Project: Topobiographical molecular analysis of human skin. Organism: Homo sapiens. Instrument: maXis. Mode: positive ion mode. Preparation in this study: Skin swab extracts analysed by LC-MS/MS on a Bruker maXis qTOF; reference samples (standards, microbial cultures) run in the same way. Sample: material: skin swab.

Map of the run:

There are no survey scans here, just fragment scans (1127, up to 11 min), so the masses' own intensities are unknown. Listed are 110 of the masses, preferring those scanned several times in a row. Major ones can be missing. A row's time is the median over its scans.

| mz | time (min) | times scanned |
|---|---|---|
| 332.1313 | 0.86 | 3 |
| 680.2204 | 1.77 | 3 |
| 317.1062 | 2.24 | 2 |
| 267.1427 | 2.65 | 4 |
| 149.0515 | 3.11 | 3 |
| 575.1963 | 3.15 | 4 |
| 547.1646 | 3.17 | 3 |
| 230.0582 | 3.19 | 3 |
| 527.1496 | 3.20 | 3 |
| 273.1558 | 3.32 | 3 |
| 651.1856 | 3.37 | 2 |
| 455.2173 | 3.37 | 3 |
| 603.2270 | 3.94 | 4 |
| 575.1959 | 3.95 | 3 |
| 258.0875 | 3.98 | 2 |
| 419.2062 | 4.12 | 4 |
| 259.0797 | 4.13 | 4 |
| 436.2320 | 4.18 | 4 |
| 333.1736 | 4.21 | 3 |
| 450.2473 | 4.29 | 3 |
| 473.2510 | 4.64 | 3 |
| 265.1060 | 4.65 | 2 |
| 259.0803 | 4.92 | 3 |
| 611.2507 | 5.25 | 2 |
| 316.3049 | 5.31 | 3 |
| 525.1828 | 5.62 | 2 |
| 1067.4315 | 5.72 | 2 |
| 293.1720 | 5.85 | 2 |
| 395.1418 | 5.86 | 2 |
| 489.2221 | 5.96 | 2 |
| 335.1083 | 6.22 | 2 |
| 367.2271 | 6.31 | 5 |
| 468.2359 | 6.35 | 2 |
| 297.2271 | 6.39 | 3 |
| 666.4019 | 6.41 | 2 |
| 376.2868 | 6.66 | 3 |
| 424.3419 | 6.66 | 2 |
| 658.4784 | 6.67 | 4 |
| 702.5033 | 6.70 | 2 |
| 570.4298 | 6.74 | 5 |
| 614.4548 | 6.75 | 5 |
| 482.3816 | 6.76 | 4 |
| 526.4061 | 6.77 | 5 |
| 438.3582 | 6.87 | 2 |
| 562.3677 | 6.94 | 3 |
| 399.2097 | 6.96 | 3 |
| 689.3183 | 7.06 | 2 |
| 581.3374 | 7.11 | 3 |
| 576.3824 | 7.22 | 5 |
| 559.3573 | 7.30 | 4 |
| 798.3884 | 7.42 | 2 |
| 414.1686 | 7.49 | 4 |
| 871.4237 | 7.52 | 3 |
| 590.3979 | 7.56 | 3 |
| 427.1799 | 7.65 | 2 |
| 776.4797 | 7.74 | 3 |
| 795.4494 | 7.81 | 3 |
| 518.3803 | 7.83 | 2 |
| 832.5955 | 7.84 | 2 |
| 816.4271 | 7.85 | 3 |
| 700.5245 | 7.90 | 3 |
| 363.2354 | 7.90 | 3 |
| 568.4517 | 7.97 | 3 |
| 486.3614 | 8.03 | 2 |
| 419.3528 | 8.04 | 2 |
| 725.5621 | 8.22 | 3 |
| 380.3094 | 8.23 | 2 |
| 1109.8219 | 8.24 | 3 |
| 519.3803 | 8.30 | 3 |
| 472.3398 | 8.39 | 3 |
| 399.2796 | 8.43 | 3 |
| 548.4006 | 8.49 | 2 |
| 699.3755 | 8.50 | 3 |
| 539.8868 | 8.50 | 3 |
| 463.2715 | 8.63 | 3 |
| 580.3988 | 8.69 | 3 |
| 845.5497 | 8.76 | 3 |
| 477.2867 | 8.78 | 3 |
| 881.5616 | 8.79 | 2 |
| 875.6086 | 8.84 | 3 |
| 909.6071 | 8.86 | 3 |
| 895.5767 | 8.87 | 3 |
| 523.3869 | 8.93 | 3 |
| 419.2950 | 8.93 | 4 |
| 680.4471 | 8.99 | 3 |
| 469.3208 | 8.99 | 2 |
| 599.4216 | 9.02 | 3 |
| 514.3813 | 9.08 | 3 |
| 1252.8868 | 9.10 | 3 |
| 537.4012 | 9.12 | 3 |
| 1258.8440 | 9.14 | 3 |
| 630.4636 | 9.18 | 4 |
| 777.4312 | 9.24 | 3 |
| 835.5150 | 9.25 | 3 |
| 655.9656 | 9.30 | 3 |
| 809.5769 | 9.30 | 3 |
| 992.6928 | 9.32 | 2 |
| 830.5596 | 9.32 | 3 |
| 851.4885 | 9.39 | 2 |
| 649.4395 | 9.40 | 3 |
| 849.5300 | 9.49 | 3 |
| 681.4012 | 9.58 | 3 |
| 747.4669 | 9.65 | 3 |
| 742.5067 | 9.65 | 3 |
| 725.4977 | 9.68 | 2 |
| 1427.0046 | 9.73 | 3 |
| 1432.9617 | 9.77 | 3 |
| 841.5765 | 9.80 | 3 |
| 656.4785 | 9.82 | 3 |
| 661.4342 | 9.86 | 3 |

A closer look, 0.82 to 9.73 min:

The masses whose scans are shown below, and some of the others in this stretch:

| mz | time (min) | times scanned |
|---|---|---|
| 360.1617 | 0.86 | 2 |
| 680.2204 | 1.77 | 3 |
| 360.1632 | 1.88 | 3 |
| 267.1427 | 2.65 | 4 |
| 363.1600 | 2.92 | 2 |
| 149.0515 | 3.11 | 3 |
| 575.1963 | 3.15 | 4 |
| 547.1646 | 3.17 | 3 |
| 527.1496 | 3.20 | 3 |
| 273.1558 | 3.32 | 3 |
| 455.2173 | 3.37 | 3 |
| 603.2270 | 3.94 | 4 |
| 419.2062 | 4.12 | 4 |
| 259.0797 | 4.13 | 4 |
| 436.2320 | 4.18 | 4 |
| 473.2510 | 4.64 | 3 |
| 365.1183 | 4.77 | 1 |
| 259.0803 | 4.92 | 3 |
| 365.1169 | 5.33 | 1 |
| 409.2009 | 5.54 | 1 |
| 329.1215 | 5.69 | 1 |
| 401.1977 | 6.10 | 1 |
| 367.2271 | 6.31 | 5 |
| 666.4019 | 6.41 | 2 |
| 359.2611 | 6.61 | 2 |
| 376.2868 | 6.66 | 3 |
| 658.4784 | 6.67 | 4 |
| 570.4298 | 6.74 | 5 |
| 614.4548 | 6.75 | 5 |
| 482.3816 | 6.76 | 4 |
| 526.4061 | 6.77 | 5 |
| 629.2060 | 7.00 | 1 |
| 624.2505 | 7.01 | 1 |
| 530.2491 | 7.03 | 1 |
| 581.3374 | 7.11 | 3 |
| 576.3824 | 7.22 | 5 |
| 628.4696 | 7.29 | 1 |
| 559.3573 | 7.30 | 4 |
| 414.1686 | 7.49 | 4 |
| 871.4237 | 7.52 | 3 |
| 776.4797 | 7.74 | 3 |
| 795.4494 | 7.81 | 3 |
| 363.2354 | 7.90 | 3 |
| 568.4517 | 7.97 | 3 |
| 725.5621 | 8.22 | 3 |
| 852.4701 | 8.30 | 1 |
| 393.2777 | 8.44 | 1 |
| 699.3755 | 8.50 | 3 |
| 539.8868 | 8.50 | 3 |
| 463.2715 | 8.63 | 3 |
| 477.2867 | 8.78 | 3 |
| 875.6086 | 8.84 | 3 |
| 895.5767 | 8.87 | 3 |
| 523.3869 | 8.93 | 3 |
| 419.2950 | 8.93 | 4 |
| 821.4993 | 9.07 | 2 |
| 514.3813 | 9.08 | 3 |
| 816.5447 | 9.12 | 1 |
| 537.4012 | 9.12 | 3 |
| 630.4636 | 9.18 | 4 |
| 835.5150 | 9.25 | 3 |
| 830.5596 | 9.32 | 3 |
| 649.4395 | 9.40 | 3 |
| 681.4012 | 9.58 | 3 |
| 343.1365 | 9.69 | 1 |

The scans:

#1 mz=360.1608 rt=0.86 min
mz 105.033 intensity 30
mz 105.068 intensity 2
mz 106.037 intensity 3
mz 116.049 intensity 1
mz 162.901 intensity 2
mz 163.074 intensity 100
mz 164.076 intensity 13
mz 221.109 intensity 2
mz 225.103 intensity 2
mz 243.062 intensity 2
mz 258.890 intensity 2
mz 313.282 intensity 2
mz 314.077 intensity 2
Best ion formula, uncertain: C16H26NO8+. A better scan would help confirm this. Confidence 0.52.
Annotated peaks: m/z 163.074 C10H11O2+ loss of C6H15NO6; m/z 105.033 C7H5O+

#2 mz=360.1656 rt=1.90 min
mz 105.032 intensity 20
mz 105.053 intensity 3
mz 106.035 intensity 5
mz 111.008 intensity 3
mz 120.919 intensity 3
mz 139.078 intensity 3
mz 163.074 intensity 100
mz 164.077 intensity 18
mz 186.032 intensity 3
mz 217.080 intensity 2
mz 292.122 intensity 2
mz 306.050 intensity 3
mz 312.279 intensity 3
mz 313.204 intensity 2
Best ion formula, uncertain: C16H26NO8+. A better scan would help confirm this. Confidence 0.74.
Annotated peaks: m/z 163.074 C10H11O2+ loss of C6H15NO6; m/z 105.032 C7H5O+

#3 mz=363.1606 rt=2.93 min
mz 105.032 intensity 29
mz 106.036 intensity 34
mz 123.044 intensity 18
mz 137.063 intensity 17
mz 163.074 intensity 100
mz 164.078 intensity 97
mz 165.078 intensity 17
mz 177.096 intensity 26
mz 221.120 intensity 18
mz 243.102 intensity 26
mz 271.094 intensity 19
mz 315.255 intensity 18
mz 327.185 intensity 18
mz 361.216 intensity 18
Best ion formula, uncertain: C20H24FO5+. A better scan would help confirm this. Much of the strong signal is not assigned to this ion.

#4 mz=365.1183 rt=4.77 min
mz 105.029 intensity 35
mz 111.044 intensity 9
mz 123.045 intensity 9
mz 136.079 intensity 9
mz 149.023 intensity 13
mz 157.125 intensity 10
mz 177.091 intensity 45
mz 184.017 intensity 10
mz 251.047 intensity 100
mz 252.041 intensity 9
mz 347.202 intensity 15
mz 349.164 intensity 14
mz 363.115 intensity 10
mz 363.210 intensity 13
Best ion formula, uncertain: C16H22NaO8+. Another ion of the same compound would help confirm this.

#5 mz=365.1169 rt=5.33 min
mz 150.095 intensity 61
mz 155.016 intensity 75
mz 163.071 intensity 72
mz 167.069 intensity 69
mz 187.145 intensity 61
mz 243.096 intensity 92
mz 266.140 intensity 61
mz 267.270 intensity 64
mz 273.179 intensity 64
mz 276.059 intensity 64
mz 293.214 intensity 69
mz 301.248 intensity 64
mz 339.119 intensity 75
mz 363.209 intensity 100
Best ion formula, uncertain: C16H22NaO8+. Another ion of the same compound would help confirm this.

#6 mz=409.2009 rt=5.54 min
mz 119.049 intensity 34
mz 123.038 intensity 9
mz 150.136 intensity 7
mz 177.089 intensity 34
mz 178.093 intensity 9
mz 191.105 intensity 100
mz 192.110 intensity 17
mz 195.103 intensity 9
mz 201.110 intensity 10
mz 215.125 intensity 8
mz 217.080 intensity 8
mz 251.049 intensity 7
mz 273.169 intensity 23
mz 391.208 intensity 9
Best ion formula, uncertain: C23H30NaO5+. Another ion of the same compound would help confirm this. Confidence 0.53.
Annotated peaks: m/z 217.080 C11H14NaO3+ loss of C12H16O2; m/z 119.049 C8H7O+

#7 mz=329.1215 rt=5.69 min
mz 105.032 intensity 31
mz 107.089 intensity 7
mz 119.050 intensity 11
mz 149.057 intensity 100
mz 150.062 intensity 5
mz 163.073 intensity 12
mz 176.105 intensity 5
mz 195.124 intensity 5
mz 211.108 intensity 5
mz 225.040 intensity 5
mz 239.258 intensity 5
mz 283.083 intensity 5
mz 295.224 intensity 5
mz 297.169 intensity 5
Ion C16H17N4O4+, likely [M+H]+ of C16H16N4O4; structure open. A better scan would help confirm this. Confidence 0.71.
Annotated peaks: m/z 283.083 C14H11N4O3+ loss of C2H6O; m/z 119.050 C8H7O+; m/z 105.032 C7H5O+

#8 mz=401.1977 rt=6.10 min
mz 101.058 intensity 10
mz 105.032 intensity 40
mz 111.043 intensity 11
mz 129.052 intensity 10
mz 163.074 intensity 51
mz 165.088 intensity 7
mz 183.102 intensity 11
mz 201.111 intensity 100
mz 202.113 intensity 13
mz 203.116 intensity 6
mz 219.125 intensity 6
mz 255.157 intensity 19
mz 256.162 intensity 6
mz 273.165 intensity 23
Ion C23H29O6+, likely [M+H]+ of C23H28O6; structure open. Confidence 0.81. Likely class: Benzene and substituted derivatives. A better scan would help confirm this.
Annotated peaks: m/z 255.157 C14H23O4+ loss of C9H6O2; m/z 201.111 C10H17O4+; m/z 183.102 C10H15O3+; m/z 163.074 C10H11O2+; m/z 129.052 C6H9O3+; m/z 111.043 C6H7O2+; m/z 105.032 C7H5O+; m/z 101.058 C5H9O2+
Possible structures for C23H28O6 [M+H]+ (probability): 2-[2-(2-benzoyloxypropoxy)propoxy]propyl benzoate, CC(COC(=O)c1ccccc1)OCC(C)OCC(C)OC(=O)c1ccccc1: 39%; 3-[3-(3-benzoyloxypropoxy)propoxy]propyl benzoate, O=C(OCCCOCCCOCCCOC(=O)c1ccccc1)c1ccccc1: 13%; none of these: 48%

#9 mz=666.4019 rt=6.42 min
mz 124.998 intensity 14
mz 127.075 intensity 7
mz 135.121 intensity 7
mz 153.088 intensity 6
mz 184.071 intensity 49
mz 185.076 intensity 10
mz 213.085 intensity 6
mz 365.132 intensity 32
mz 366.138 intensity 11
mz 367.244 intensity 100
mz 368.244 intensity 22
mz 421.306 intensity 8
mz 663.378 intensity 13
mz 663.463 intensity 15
Probably PC 24:2;O3, C32H60NO11P, as [M+H]+. A better scan would help confirm this. Confidence 0.74.
Annotated peaks: m/z 368.244 C20H34NO5+; m/z 367.244 C21H35O5+; m/z 213.085 C7H18O5P+; m/z 184.071 C5H15NO4P+; m/z 153.088 C9H13O2+; m/z 127.075 C7H11O2+; m/z 124.998 C2H6O4P+

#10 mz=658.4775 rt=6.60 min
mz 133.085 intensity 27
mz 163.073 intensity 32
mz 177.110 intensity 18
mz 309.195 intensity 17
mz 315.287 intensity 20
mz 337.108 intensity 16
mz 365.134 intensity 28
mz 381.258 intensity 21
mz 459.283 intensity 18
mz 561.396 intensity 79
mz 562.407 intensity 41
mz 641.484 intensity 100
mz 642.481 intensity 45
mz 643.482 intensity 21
Best ion formula, uncertain: C32H68NO12+. The call may need more than this one scan. Confidence 0.62.
Annotated peaks: m/z 561.396 C30H57O9+; m/z 315.287 C19H39O3+; m/z 177.110 C8H17O4+; m/z 163.073 C10H11O2+; m/z 133.085 C6H13O3+
Possible structures for C32H64O12 [M+NH4]+ (probability): CCCCCCCCCCCC(=O)OCCOCCOCCOCCOCCOCCOCCOCCOCCOCCO: 38%; none of these: 62%

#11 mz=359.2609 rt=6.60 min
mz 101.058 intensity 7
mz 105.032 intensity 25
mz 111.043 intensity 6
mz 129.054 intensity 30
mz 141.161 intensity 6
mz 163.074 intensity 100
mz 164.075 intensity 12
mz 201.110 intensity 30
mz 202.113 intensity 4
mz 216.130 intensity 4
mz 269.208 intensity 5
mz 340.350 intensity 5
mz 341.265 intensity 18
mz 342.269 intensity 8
Probably not a sample metabolite as such: magnesium adduct ion, MgC17H36N4ONa+. Confidence 0.52.

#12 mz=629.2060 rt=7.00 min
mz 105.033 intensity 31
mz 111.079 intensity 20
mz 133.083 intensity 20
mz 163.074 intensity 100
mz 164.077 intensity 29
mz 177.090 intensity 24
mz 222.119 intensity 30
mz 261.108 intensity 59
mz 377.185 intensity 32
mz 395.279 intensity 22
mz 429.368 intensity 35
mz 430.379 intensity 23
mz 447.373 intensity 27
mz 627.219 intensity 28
Best ion formula, uncertain: C26H38NaO16+. Another ion of the same compound would help confirm this. Confidence 0.71.
Annotated peaks: m/z 133.083 C6H13O3+; m/z 105.033 C7H5O+

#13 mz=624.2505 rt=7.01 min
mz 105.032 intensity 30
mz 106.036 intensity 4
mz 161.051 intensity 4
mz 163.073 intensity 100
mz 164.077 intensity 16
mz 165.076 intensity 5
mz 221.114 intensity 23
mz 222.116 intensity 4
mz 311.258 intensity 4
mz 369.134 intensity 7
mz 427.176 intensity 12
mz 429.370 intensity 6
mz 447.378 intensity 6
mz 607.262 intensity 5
Best ion formula, uncertain: C26H42NO16+. A better scan would help confirm this. Confidence 0.76.
Annotated peaks: m/z 369.134 C14H25O11+; m/z 311.258 C19H35O3+; m/z 221.114 C13H17O3+; m/z 163.073 C10H11O2+; m/z 105.032 C7H5O+

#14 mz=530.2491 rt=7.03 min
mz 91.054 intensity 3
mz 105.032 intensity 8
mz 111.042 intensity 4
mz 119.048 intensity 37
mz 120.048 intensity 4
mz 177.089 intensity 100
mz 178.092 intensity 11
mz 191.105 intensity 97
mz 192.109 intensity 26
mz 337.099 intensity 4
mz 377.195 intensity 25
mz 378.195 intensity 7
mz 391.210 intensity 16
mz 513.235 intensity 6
Best ion formula, uncertain: C32H36NO6+. Confidence 0.53.
Annotated peaks: m/z 391.210 C22H31O6+ loss of C10H5N; m/z 377.195 C21H29O6+ loss of C11H7N; m/z 191.105 C12H15O2+; m/z 177.089 C11H13O2+; m/z 119.048 C8H7O+; m/z 105.032 C7H5O+

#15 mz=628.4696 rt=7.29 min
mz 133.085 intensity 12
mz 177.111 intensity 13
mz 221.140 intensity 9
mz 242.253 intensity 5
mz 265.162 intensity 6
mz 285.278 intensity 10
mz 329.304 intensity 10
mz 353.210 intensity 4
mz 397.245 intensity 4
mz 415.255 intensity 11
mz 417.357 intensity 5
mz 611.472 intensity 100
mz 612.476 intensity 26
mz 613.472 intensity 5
Best ion formula, uncertain: C34H66N3O5S+. Confidence 0.50.
Annotated peaks: m/z 329.304 C20H41O3+; m/z 285.278 C18H37O2+; m/z 265.162 C16H25OS+
Possible structures for C34H65N3O5S [M+H]+ (probability): Squalamine, CC(C)C(CCC(C)C1CCC2C3C(O)CC4CC(NCCCNCCCCN)CCC4(C)C3CCC12C)OS(=O)(=O)O: 36%; none of these: 64%

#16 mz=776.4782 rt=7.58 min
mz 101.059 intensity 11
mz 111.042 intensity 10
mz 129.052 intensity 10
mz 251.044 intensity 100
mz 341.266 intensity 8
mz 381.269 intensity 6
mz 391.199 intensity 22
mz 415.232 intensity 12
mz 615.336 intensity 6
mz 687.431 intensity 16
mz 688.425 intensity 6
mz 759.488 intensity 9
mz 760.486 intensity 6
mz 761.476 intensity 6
Best ion formula, uncertain: C39H70NO14+. A better scan would help confirm this.

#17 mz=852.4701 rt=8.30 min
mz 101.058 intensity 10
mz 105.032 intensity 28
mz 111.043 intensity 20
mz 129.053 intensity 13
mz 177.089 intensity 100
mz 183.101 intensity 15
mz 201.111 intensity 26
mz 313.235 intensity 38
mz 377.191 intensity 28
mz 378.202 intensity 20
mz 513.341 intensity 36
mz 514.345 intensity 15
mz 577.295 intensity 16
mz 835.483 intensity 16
Best ion formula, uncertain: C44H70NO15+. Confidence 0.67.
Annotated peaks: m/z 577.295 C31H45O10+; m/z 513.341 C28H49O8+; m/z 378.202 C24H28NO3+; m/z 313.235 C18H33O4+; m/z 201.111 C10H17O4+; m/z 183.101 C10H15O3+; m/z 177.089 C11H13O2+; m/z 129.053 C6H9O3+; m/z 111.043 C6H7O2+; m/z 105.032 C7H5O+; m/z 101.058 C5H9O2+

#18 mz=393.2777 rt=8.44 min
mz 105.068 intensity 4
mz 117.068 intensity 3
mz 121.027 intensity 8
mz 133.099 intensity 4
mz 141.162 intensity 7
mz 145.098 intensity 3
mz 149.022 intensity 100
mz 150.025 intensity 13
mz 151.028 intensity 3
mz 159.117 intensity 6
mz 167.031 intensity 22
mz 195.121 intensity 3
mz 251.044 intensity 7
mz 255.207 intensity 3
Best ion formula, uncertain: C27H37O2+. The call may need more than this one scan.

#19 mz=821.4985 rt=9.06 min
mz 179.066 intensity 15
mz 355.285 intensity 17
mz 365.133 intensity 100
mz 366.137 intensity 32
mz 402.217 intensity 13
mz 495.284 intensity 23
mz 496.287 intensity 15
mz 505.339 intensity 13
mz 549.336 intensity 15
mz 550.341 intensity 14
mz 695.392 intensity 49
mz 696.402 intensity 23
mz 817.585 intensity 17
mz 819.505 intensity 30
Ion C43H74NaO13+, likely [M+Na]+ of C43H74O13; structure open. Another ion of the same compound would help confirm this. Confidence 0.73.
Annotated peaks: m/z 505.339 C26H49O9+; m/z 495.284 C25H44NaO8+; m/z 355.285 C21H39O4+; m/z 179.066 C8H12NaO3+

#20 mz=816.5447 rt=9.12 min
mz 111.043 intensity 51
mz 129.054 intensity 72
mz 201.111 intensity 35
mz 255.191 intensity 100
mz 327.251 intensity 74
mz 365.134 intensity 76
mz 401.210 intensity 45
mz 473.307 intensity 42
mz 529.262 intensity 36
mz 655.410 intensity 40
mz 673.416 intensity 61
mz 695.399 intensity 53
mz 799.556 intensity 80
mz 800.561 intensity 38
Appears at about the same time as scan 19, and together they fit one molecule, C43H74O13, as [M+Na]+ there and [M+NH4]+ here. The ion is then C43H78NO13+.
Annotated peaks: m/z 673.416 C35H61O12+ loss of C8H17NO; m/z 529.262 C26H41O11+; m/z 473.307 C25H45O8+; m/z 327.251 C19H35O4+; m/z 255.191 C15H27O3+; m/z 201.111 C10H17O4+; m/z 129.054 C6H9O3+; m/z 111.043 C6H7O2+

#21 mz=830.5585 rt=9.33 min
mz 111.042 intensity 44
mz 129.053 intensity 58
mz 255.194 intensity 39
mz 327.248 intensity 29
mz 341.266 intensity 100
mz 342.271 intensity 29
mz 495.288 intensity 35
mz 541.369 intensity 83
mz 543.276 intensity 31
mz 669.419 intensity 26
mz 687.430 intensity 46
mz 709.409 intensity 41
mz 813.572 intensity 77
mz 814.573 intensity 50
Best ion formula, uncertain: C44H80NO13+. Confidence 0.59.
Annotated peaks: m/z 687.430 C36H63O12+ loss of C8H17NO; m/z 669.419 C36H61O11+ loss of C8H19NO2; m/z 543.276 C27H43O11+; m/z 541.369 C30H53O8+; m/z 495.288 C27H43O8+; m/z 341.266 C20H37O4+; m/z 327.248 C19H35O4+; m/z 255.194 C15H27O3+; m/z 129.053 C6H9O3+; m/z 111.042 C6H7O2+

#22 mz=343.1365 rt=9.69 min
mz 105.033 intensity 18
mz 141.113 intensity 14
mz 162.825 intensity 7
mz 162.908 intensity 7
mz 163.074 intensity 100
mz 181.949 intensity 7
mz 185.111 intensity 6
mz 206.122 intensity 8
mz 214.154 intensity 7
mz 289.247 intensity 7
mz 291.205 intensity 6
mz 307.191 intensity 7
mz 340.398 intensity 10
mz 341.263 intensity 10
Ion C16H23O8+, likely [M+H]+ of C16H22O8; structure open. A better scan would help confirm this. Confidence 0.71.
Annotated peaks: m/z 163.074 C10H11O2+ loss of C6H12O6; m/z 105.033 C7H5O+

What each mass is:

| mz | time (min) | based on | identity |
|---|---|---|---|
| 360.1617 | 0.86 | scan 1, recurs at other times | tentatively C16H26NO8+ (perhaps background, or a peak's tail) |
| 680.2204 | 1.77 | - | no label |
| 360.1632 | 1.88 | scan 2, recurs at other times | tentatively C16H26NO8+ (perhaps background, or a peak's tail) |
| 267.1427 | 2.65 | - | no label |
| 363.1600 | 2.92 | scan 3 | tentatively C20H24FO5+ (the spectrum may be mixed) |
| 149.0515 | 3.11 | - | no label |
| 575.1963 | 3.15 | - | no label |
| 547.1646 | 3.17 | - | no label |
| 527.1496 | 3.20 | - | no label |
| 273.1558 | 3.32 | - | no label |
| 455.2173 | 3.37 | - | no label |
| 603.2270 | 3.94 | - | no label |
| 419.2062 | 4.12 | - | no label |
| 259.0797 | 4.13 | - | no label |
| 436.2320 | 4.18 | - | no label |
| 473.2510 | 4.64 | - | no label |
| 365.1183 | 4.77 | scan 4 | tentatively C16H22NaO8+ |
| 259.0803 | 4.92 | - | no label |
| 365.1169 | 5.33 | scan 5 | tentatively C16H22NaO8+ |
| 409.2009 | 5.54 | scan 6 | tentatively C23H30NaO5+ |
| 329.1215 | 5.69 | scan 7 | probably C16H16N4O4 [M+H]+ |
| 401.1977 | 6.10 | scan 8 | probably C23H28O6 [M+H]+ |
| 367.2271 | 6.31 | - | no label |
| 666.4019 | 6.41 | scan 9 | likely PC 24:2;O3, C32H60NO11P [M+H]+ |
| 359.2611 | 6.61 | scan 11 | probably a magnesium adduct ion |
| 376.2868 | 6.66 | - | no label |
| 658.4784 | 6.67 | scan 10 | tentatively C32H68NO12+, in a PEG-type series, so probably a contaminant |
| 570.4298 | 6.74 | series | likely an ethoxylated polymer, in a series 44.026 Da apart in neutral mass |
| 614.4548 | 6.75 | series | likely an ethoxylated polymer, in a series 44.026 Da apart in neutral mass |
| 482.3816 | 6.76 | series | likely an ethoxylated polymer, in a series 44.026 Da apart in neutral mass |
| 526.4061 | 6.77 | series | likely an ethoxylated polymer, in a series 44.026 Da apart in neutral mass |
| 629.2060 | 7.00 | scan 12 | tentatively C26H38NaO16+ |
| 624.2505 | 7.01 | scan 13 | tentatively C26H42NO16+ |
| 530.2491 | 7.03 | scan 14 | tentatively C32H36NO6+ |
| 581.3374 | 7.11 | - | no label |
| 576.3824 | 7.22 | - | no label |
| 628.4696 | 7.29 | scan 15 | tentatively C34H66N3O5S+ |
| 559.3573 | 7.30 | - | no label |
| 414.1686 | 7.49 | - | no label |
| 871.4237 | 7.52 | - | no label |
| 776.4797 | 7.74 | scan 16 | tentatively C39H70NO14+ |
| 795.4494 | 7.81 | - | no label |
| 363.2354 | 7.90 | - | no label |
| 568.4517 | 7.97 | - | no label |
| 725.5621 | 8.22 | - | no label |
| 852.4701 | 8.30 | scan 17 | tentatively C44H70NO15+ |
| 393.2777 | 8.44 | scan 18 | tentatively C27H37O2+ |
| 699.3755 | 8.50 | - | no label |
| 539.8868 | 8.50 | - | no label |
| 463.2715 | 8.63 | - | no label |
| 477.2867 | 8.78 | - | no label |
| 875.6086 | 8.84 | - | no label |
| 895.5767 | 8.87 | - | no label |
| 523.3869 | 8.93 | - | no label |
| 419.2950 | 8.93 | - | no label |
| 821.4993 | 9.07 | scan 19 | probably C43H74O13 [M+Na]+ |
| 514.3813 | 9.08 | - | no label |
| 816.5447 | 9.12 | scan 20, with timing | probably [M+NH4]+ of the molecule that gives 821.4993 (C43H74O13) |
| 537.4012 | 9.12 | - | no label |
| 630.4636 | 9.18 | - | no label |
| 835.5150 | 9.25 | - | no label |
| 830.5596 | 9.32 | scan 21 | tentatively C44H80NO13+ |
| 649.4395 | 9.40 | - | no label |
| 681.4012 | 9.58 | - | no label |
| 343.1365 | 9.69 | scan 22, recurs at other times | probably C16H22O8 [M+H]+ (perhaps background, or a peak's tail) |

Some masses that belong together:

- At 9.07 min, 2 masses probably come from one molecule, C43H74O13: 821.4993 [M+Na]+ and 816.5447 [M+NH4]+.